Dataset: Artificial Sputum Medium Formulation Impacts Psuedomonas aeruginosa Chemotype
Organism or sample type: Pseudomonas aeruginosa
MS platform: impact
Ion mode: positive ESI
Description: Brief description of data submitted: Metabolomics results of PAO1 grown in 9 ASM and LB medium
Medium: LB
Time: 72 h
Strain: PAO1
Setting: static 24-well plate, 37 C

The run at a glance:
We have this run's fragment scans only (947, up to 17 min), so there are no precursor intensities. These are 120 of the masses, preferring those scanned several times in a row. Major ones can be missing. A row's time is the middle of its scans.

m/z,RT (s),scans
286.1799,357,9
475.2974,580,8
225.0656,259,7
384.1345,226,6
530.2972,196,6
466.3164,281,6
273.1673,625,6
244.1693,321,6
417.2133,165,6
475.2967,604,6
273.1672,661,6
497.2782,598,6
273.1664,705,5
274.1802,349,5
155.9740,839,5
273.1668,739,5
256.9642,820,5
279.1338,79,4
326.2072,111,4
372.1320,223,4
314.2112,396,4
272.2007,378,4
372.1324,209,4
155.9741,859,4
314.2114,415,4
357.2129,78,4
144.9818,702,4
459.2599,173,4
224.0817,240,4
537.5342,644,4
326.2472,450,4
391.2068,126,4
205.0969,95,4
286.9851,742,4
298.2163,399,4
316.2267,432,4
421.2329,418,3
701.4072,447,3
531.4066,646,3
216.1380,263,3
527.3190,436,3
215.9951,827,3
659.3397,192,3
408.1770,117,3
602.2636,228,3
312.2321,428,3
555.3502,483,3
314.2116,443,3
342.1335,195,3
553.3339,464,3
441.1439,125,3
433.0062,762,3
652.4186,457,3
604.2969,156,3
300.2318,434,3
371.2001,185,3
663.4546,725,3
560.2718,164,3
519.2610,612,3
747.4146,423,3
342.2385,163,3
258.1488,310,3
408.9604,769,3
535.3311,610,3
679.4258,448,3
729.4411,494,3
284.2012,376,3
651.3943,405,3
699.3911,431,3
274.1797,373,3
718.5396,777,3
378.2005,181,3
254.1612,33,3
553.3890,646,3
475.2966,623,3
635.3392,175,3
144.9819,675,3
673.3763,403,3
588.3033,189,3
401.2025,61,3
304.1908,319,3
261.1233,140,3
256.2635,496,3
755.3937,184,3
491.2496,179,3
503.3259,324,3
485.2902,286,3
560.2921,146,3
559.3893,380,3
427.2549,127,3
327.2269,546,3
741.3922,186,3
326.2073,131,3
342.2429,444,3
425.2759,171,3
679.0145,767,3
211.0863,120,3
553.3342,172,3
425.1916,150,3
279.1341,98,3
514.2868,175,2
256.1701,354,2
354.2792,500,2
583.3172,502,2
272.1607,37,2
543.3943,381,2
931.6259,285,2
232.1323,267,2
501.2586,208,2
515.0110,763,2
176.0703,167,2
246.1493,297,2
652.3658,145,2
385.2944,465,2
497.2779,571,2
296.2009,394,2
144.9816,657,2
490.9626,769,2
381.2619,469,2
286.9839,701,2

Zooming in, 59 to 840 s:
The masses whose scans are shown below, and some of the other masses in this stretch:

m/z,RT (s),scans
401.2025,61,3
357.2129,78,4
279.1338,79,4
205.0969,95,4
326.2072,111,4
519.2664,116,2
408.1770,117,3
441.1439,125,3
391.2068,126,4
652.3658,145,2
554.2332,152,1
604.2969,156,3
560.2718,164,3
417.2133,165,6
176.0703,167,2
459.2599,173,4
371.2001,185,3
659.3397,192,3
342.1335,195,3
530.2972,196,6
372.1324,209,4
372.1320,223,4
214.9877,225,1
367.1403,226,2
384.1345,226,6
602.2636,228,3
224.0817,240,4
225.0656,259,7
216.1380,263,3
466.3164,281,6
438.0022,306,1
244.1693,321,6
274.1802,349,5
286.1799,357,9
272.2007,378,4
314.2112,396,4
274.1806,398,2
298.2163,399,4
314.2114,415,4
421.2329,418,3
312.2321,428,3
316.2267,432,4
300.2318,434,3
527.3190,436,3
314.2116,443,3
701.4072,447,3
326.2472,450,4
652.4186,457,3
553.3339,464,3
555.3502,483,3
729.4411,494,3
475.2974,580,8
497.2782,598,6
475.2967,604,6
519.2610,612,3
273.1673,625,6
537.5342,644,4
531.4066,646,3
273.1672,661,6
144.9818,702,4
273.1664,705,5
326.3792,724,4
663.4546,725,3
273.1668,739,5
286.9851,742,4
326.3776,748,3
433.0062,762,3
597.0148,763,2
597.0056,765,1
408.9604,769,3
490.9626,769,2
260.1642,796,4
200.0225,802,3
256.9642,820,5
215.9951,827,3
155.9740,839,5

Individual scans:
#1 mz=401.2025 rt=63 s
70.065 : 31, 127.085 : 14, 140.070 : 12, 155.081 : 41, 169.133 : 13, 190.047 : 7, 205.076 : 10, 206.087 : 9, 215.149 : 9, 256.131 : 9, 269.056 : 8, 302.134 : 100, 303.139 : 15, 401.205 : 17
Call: Tentative composition C17H29N4O7+. Estimated probability 0.77.
Chance of each structure for C17H28N4O7 [M+H]+:
  11% CC(C)C(N)C(=O)N1CCCC1C(=O)NCC(=O)NC(CCC(=O)O)C(=O)O (in silico)
  3% CC(NC(=O)C1CCCN1C(=O)C(N)C(C)C)C(=O)NC(CC(=O)O)C(=O)O (in silico)
  86% something else
Peak assignments:
  70.065: C4H8N+
  140.070: C7H10NO2+
  155.081: C7H11N2O2+
  169.133: C9H17N2O+
  205.076: C14H9N2+
  215.149: C9H19N4O2+
  302.134: C12H20N3O6+ (C5H9NO lost)
  401.205: precursor

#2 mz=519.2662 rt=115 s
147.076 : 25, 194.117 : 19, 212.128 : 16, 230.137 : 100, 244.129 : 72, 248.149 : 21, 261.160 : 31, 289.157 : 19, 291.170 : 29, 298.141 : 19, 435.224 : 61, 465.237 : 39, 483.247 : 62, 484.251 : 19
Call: Ion C22H39N4O10+, likely [M+H]+ of C22H38N4O10; structure open. Estimated probability 0.90. Likely class: Carboxylic acids and derivatives.
Peak assignments:
  147.076: C5H11N2O3+
  194.117: C11H16NO2+
  212.128: C11H18NO3+
  230.137: C11H20NO4+
  244.129: C10H18N3O4+
  248.149: C11H22NO5+
  261.160: C15H21N2O2+
  291.170: C16H23N2O3+
  298.141: C15H22O6+•
  435.224: C21H31N4O6+

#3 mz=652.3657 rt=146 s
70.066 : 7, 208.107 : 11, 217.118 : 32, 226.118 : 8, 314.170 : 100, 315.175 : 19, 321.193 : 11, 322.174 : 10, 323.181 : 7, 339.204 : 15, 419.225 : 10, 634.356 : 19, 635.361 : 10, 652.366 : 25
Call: Ion C30H50N7O9+, likely [M+H]+ of C30H49N7O9; structure open. Estimated probability 0.88. Likely class: Polypeptides.
Chance of each structure for C30H49N7O9 [M+H]+:
  13% CC(C)CC(NC(=O)C1CCCN1C(=O)C(N)CCC(N)=O)C(=O)N1CCCC1C(=O)N1CCCC1C(=O)NC(C(=O)O)C(C)O (in silico)
  87% something else
Peak assignments:
  70.066: C4H8N+
  208.107: C10H14N3O2+
  217.118: C9H17N2O4+
  226.118: C10H16N3O3+
  314.170: C14H24N3O5+
  634.356: C30H48N7O8+ (H2O lost)
  652.366: precursor

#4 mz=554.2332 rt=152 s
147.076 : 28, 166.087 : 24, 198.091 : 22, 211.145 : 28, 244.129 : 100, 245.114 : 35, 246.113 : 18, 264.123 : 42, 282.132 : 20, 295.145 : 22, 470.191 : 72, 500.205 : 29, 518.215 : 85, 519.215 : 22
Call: Fragments with one fitting formula: 166.087 C9H12NO2+, 147.076 C5H11N2O3+. No confident formula. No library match.

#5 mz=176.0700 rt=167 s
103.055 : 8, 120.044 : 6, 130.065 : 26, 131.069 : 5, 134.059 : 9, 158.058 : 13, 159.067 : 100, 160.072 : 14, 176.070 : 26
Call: Ion C10H10NO2+, likely [M+H]+ of C10H9NO2; structure open. A better scan would help confirm this. Estimated probability 0.91.
Chance of each structure for C10H9NO2 [M+H]+:
  15% Cc1cc(O)c2ccccc2[n+]1[O-] (in silico)
  85% something else
Peak assignments:
  120.044: C7H6NO+ (C3H4O lost)
  130.065: C9H8N+ (CH2O2 lost)
  159.067: C10H9NO+•
  176.070: precursor

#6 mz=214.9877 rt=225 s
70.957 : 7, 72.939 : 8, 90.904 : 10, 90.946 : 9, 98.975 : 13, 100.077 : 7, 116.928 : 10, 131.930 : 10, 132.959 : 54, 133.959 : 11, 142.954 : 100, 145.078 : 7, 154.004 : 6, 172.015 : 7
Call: Likely inorganic or metal-containing ion. Estimated probability 0.65.

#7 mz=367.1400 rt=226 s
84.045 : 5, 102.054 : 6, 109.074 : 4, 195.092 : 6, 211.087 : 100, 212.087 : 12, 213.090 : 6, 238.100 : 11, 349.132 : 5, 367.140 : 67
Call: Fragments with one fitting formula: 102.054 C4H8NO2+, 84.045 C4H6NO+. No confident formula. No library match.

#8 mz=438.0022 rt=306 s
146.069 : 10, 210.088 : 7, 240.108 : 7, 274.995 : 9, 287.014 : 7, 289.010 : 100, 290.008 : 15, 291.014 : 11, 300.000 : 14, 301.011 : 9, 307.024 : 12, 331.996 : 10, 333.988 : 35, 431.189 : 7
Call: No confident formula. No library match.

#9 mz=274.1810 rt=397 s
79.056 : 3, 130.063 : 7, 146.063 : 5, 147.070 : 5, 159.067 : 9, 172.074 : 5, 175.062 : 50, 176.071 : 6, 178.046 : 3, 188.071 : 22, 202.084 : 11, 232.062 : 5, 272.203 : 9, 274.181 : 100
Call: Ion C17H24NO2+, likely [M+H]+ of C17H23NO2; structure open. A better scan would help confirm this. Estimated probability 0.76.
Chance of each structure for C17H23NO2 [M+H]+:
  11% 1-hydroxy-2-octylquinolin-4-one, CCCCCCCCc1cc(=O)c2ccccc2n1O
  4% 3-hydroxy-2-octyl-1H-quinolin-4-one, CCCCCCCCc1nc2ccccc2c(O)c1O (in silico)
  85% something else
Peak assignments:
  159.067: C10H9NO+•
  175.062: C10H9NO2+•
  176.071: C10H10NO2+ (C7H14 lost)
  188.071: C11H10NO2+ (C6H14 lost)
  274.181: precursor

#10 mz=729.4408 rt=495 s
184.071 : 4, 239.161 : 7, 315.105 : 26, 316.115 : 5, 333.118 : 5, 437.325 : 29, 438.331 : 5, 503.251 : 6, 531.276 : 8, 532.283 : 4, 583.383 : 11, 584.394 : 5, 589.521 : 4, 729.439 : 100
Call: Ion C36H66NaO13+, likely [M+Na]+ of C36H66O13; structure open. Estimated probability 0.84.
Chance of each structure for C36H66O13 [M+Na]+:
  48% CCCCCCCCCC(CC(=O)O)OC(=O)CC(CCCCCCCCC)OC1OC(C)C(O)C(O)C1OC1OC(C)C(O)C(O)C1O
  52% something else
Peak assignments:
  239.161: C12H24NaO3+
  316.115: C14H20O8+•
  333.118: C14H21O9+
  531.276: C24H44NaO11+
  584.394: C32H56O9+•
  729.439: precursor

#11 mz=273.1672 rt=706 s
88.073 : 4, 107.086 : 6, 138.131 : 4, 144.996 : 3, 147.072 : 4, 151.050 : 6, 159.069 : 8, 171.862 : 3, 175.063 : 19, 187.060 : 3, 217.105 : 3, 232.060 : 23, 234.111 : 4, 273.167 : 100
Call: Losses from the precursor: C4H8 to 217.105. Fragments with one fitting formula: 107.086 C8H11+. No confident formula. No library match.

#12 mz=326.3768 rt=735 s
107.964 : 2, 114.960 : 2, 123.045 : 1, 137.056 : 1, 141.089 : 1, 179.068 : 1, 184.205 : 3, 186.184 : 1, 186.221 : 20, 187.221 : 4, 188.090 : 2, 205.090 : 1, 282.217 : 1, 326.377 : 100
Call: Ion C22H48N+, likely [M]+ of C22H48N; structure open. Estimated probability 0.70. Likely class: Organonitrogen compounds.
Peak assignments:
  184.205: C12H26N+
  186.221: C12H28N+
  326.377: precursor

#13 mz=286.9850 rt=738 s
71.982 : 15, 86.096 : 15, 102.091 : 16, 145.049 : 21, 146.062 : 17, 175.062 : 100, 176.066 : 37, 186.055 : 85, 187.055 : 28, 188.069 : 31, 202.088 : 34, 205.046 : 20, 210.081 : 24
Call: Fragments with one fitting formula: 86.096 C5H12N+. No confident formula. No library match.

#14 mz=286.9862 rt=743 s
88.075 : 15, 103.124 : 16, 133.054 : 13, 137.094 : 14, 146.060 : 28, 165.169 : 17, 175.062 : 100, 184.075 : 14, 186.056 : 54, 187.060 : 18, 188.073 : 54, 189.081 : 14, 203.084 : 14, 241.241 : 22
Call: No confident formula. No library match.

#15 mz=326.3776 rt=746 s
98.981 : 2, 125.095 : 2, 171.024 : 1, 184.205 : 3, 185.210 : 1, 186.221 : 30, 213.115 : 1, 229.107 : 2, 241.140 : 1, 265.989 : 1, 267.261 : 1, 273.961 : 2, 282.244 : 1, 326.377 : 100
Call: Likely Didecyl-dimethylammonium, CCCCCCCCCC[N+](C)(C)CCCCCCCCCC or a close isomer (C22H48N, [M]+). Estimated probability 0.83. Likely class: Organonitrogen compounds.
Chance of each structure for C22H48N [M]+:
  33% Didecyl-dimethylammonium, CCCCCCCCCC[N+](C)(C)CCCCCCCCCC
  67% something else
Peak assignments:
  184.205: C12H26N+
  186.221: C12H28N+
  326.377: precursor

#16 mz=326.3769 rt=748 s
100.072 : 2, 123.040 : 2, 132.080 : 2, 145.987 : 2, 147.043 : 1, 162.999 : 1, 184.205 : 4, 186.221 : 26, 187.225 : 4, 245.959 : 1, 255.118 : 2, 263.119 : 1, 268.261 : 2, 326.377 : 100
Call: Likely Didecyl-dimethylammonium, CCCCCCCCCC[N+](C)(C)CCCCCCCCCC or a close isomer (C22H48N, [M]+). Estimated probability 0.83. Likely class: Organonitrogen compounds.
Chance of each structure for C22H48N [M]+:
  39% Didecyl-dimethylammonium, CCCCCCCCCC[N+](C)(C)CCCCCCCCCC
  61% something else
Peak assignments:
  186.221: C12H28N+
  326.377: precursor

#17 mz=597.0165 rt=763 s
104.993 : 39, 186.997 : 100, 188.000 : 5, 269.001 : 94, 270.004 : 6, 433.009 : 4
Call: Reads as salt cluster ion (C14H21O14Na8+). Estimated probability 0.94.

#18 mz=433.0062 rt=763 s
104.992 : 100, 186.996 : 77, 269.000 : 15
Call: Reads as salt cluster ion (C10H15O10Na6+). Estimated probability 0.87.

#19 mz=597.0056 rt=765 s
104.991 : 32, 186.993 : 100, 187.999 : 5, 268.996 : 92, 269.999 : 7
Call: Reads as salt cluster ion (C14H21O14Na8+). Estimated probability 0.85.

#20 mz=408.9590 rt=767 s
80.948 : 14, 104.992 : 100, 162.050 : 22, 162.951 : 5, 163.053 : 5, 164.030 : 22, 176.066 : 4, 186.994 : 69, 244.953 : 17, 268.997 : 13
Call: Reads as salt cluster ion (C8H12O8ClNa6+). Estimated probability 0.94.

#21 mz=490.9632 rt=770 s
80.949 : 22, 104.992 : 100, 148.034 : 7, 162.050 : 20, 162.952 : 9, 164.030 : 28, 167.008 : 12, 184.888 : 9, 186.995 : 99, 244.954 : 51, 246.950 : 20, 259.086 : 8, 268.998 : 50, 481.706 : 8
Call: Reads as salt cluster ion (C10H15O10ClNa7+). Estimated probability 0.60.

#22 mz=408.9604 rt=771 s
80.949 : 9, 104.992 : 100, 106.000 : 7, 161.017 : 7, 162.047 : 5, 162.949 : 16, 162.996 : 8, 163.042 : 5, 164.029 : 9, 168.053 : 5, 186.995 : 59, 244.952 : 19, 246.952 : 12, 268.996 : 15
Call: Reads as salt cluster ion (C8H12O8ClNa6+). Estimated probability 0.94.

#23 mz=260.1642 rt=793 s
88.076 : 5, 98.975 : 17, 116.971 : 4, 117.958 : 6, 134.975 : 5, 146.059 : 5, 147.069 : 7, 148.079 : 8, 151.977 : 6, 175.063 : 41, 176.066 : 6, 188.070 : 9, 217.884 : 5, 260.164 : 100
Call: [M+H]+ of C16H21NO2; a weak lead is 2-heptyl-3-hydroxy-4(1H)-Quinolone, CCCCCCCc1nc2ccccc2c(O)c1O or something close to it.

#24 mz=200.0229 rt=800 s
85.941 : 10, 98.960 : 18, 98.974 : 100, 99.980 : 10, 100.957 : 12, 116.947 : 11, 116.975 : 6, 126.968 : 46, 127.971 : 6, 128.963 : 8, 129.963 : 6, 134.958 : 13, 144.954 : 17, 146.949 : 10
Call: Likely inorganic or metal-containing ion. Estimated probability 0.80.

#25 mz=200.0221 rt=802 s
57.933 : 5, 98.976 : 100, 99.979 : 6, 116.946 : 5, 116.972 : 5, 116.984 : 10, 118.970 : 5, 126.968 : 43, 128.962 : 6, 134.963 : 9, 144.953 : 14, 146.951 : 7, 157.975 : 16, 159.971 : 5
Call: Likely inorganic or metal-containing ion. Estimated probability 0.80.

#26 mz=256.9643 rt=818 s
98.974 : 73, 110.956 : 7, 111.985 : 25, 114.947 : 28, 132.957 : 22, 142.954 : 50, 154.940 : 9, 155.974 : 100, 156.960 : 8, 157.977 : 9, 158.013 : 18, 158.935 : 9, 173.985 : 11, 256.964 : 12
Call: Likely inorganic or metal-containing ion. Estimated probability 0.80.

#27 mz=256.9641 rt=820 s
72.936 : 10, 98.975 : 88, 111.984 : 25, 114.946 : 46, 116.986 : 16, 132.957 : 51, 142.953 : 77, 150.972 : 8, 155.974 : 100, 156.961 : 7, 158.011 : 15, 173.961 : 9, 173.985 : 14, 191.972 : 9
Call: Likely inorganic or metal-containing ion. Estimated probability 0.80.

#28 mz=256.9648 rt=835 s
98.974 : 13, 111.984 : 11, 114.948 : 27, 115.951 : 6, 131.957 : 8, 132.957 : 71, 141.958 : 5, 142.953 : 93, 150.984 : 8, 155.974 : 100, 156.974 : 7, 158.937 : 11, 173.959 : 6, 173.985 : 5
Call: Likely inorganic or metal-containing ion. Estimated probability 0.80.

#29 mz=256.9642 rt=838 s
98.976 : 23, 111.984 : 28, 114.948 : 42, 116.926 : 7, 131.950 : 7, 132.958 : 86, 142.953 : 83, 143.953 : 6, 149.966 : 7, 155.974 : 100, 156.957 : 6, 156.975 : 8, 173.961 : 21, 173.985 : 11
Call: Likely inorganic or metal-containing ion. Estimated probability 0.80.

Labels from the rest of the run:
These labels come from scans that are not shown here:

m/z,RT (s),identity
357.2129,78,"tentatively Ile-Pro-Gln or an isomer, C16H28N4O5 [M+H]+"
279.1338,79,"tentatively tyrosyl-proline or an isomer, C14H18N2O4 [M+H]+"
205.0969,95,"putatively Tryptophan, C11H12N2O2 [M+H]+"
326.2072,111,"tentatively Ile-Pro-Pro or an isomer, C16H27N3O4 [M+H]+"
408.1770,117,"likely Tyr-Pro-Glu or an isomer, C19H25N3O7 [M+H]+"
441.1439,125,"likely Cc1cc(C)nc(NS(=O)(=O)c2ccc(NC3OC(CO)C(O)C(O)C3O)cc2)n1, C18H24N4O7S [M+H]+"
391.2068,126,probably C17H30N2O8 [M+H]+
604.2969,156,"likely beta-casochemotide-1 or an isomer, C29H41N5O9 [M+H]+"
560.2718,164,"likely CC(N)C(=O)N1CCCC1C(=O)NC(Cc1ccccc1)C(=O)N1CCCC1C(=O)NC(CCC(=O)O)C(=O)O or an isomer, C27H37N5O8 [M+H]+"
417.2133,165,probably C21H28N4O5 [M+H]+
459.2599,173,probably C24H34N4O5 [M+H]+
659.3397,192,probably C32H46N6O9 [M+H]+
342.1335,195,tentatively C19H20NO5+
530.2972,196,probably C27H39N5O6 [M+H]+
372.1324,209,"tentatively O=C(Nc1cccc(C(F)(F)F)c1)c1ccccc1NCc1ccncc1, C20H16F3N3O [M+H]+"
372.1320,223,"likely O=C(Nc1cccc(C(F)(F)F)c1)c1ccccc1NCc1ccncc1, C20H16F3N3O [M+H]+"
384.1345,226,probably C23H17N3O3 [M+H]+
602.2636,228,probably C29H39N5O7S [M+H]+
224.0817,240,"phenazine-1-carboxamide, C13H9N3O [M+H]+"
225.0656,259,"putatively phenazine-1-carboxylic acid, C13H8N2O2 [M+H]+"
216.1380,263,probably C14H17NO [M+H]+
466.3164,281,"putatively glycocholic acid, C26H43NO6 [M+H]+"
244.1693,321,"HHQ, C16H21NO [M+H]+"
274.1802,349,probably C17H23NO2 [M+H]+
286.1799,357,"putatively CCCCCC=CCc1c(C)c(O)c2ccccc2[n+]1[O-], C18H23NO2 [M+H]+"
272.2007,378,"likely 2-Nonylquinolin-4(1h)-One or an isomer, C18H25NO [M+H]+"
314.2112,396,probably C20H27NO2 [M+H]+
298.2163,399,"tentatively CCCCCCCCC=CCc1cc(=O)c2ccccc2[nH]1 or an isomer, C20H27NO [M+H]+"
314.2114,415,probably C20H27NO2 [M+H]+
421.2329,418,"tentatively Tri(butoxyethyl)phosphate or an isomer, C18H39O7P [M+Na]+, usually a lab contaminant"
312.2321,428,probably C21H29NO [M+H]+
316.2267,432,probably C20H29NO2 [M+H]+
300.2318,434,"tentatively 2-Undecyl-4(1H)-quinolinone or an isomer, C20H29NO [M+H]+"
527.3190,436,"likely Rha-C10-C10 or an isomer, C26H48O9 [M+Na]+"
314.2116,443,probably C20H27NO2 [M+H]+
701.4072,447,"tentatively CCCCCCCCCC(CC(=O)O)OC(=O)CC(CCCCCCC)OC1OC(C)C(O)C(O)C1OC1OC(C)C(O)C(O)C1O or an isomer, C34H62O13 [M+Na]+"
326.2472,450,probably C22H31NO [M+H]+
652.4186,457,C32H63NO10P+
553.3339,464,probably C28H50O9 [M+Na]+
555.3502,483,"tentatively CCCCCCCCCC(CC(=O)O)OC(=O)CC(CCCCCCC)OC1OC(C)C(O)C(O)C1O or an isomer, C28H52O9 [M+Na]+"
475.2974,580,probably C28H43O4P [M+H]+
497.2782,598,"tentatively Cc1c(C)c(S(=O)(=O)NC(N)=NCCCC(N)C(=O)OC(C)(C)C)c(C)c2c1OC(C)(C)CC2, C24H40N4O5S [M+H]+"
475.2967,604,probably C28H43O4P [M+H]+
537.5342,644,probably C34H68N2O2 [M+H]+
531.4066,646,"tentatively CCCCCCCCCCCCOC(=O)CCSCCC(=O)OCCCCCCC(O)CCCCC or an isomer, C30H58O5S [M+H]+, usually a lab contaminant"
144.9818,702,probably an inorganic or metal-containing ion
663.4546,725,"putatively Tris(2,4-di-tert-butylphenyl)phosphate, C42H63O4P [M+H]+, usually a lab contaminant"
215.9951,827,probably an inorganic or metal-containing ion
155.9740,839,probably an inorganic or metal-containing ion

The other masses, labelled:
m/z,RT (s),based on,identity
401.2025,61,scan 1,tentatively C17H29N4O7+
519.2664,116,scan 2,probably C22H38N4O10 [M+H]+
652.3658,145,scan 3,probably C30H49N7O9 [M+H]+
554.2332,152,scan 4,unknown
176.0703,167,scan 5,probably C10H9NO2 [M+H]+
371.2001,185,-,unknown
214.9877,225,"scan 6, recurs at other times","probably an inorganic or metal-containing ion (perhaps background, or a peak's tail)"
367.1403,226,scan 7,unknown
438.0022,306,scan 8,unknown
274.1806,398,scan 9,probably C17H23NO2 [M+H]+
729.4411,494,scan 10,probably C36H66O13 [M+Na]+
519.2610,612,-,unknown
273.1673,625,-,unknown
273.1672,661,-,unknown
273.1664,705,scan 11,unknown
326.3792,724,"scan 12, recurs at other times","probably C22H48N [M]+ (perhaps background, or a peak's tail)"
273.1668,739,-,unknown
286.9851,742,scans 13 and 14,unknown
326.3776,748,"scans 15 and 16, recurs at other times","likely Didecyl-dimethylammonium or an isomer, C22H48N [M]+, usually a lab contaminant (perhaps background, or a peak's tail)"
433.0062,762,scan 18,probably a salt cluster ion
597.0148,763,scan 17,probably a salt cluster ion
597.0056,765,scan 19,probably a salt cluster ion
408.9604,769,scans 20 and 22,probably a salt cluster ion
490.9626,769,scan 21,probably a salt cluster ion
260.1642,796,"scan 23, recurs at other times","tentatively 2-heptyl-3-hydroxy-4(1H)-Quinolone or an isomer, C16H21NO2 [M+H]+ (perhaps background, or a peak's tail)"
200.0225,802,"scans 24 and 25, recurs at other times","probably an inorganic or metal-containing ion (perhaps background, or a peak's tail)"
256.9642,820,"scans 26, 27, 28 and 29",probably an inorganic or metal-containing ion